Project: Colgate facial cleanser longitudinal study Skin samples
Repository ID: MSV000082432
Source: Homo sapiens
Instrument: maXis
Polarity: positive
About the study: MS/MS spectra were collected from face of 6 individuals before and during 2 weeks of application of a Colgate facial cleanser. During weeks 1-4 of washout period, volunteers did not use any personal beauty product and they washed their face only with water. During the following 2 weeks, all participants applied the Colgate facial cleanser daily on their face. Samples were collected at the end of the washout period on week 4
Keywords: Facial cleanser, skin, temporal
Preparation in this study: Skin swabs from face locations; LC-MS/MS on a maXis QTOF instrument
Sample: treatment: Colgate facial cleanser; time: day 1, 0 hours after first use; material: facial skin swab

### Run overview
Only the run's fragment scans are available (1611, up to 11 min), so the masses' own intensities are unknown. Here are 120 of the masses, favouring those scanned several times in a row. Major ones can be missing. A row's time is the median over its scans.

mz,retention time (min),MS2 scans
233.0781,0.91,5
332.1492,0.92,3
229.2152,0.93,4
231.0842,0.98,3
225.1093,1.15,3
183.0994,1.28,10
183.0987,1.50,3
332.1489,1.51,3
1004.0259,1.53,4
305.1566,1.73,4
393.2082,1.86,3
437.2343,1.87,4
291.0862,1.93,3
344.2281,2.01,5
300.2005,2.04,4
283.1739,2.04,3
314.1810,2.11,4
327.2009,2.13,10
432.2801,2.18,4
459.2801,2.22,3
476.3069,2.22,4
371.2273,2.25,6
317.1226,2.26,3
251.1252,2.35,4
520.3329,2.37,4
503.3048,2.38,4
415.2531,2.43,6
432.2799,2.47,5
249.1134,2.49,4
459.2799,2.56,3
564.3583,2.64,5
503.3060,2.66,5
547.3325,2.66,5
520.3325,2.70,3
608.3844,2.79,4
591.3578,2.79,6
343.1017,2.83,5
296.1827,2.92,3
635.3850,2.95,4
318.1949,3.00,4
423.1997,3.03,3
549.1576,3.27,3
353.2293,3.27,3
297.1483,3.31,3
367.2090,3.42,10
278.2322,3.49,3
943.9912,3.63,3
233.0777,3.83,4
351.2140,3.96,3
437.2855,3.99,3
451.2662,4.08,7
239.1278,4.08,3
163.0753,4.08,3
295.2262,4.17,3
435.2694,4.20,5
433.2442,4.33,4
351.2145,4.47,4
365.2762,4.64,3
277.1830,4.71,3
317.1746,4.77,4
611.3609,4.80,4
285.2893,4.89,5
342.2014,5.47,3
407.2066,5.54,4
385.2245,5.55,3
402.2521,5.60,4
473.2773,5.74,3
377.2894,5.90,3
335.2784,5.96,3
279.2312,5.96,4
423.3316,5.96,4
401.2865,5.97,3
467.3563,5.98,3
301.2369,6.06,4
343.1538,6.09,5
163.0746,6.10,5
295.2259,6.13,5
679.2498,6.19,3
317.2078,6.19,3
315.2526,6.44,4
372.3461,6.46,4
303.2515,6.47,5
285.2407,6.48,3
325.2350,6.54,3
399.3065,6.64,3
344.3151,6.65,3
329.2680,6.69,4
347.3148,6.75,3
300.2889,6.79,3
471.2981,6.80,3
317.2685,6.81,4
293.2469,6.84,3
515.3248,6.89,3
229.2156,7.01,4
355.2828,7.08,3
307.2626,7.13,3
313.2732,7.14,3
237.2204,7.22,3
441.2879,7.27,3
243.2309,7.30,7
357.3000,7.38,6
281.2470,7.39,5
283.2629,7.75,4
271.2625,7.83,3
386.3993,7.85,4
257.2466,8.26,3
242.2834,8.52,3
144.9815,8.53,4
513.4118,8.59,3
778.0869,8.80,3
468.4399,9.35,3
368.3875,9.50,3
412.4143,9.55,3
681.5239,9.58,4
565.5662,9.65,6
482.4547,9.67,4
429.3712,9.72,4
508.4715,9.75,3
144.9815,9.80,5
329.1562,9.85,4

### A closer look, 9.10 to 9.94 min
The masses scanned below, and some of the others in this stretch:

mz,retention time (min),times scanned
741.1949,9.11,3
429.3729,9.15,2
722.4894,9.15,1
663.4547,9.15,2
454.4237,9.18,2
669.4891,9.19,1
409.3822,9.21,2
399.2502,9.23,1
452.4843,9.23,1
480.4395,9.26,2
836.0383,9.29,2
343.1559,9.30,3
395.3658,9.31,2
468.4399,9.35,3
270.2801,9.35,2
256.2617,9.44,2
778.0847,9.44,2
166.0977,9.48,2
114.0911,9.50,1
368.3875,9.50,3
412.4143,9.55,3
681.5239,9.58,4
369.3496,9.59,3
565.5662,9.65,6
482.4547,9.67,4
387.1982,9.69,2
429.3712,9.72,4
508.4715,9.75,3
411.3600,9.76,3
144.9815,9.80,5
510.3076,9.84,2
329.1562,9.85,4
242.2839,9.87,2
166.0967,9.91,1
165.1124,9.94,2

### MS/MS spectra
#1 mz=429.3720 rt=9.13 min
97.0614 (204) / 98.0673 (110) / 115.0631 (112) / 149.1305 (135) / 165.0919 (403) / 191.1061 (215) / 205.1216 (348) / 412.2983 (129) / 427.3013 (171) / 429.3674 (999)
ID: Tentative formulas, best first: C29H49O2+ 0.17.

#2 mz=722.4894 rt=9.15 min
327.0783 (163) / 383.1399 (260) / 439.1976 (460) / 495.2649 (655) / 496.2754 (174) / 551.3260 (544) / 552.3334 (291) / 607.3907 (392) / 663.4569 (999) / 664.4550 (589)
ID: Best ion formula, uncertain: C44H69NO5P+.

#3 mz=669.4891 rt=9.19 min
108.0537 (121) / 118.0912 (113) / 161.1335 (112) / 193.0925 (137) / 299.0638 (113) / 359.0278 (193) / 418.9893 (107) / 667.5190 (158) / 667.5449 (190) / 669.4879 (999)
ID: Fragments with one fitting formula: 161.1335 C12H17+.

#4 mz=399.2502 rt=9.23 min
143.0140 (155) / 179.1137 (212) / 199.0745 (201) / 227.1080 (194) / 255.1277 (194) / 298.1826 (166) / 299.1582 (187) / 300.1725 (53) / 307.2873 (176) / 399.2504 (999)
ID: Best ion formula, uncertain: C18H40O7P+.

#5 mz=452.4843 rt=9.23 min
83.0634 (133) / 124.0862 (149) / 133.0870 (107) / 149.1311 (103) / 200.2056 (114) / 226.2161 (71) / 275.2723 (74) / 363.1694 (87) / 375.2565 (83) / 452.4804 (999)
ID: Best ion formula, uncertain: C30H62NO+. A better scan would help confirm this.

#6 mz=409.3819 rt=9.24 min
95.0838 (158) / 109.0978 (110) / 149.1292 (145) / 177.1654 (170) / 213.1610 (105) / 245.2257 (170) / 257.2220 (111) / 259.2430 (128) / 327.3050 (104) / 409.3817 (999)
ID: Assigned product ions: 259.2430 C19H31+, 245.2257 C18H29+. Best ion formula, uncertain: C30H49+.

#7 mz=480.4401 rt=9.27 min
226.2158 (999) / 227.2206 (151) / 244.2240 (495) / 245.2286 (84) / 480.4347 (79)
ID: Best ion formula, uncertain: C30H58NO3+. A better scan would help confirm this.

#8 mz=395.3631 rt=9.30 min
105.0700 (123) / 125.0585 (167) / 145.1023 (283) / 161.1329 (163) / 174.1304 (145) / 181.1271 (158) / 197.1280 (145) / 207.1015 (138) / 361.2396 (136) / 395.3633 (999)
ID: Best ion formula, uncertain: C29H47+. A better scan would help confirm this.

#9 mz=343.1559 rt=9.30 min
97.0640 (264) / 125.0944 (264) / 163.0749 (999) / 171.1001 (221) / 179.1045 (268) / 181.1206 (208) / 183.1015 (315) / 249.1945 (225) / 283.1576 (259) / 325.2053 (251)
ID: Best ion formula, uncertain: C20H23O5+. A better scan would help confirm this.

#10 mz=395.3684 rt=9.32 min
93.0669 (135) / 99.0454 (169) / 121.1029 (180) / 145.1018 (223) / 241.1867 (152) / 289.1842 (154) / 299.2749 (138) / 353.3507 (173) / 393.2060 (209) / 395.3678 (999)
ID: Best ion formula, uncertain: C29H47+. A better scan would help confirm this. Some main peaks are unassigned, so the spectrum may be mixed.

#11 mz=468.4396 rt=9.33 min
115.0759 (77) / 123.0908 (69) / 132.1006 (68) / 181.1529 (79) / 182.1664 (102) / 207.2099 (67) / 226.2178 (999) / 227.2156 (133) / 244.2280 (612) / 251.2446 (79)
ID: Best ion formula, uncertain: C29H58NO3+.

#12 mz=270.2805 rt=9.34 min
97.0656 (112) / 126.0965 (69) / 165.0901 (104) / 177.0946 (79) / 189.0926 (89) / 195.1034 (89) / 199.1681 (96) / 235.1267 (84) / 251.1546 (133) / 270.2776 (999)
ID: Best ion formula, uncertain: C17H36NO+. A better scan would help confirm this.

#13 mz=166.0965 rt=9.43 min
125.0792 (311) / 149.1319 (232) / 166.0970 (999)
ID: Best ion formula, uncertain: C8H12N3O+. A better scan would help confirm this.

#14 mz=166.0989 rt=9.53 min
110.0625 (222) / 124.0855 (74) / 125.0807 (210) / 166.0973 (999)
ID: Best ion formula, uncertain: C8H12N3O+.

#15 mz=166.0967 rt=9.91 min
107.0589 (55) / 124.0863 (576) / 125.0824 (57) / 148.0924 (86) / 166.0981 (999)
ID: Assigned ions: 124.0863 C6H10N3+, 107.0589 C6H7N2+. Likely formula C8H11N3O ([M+H]+, ion C8H12N3O+).

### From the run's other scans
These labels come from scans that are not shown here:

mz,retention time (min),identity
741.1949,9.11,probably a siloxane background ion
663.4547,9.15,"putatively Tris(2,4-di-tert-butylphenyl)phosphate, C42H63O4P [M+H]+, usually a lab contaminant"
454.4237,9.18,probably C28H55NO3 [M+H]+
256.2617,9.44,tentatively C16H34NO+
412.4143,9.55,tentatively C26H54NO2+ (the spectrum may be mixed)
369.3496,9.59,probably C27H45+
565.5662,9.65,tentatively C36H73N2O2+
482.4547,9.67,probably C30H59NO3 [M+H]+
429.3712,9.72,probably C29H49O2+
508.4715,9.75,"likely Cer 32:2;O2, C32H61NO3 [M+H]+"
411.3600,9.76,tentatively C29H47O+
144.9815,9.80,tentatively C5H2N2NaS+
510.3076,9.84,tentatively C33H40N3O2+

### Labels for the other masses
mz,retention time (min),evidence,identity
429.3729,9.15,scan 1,unknown
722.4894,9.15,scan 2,tentatively C44H69NO5P+
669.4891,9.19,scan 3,unknown
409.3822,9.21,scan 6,tentatively C30H49+
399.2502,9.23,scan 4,tentatively C18H40O7P+
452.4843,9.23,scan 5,tentatively C30H62NO+
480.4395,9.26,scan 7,tentatively C30H58NO3+
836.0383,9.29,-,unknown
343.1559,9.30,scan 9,tentatively C20H23O5+
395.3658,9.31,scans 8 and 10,tentatively C29H47+
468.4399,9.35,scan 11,tentatively C29H58NO3+
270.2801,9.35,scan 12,tentatively C17H36NO+
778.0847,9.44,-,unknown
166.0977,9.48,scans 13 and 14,tentatively C8H12N3O+
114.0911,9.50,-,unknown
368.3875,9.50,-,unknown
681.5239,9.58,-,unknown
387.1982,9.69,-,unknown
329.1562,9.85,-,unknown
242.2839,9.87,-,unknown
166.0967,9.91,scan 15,probably C8H11N3O [M+H]+
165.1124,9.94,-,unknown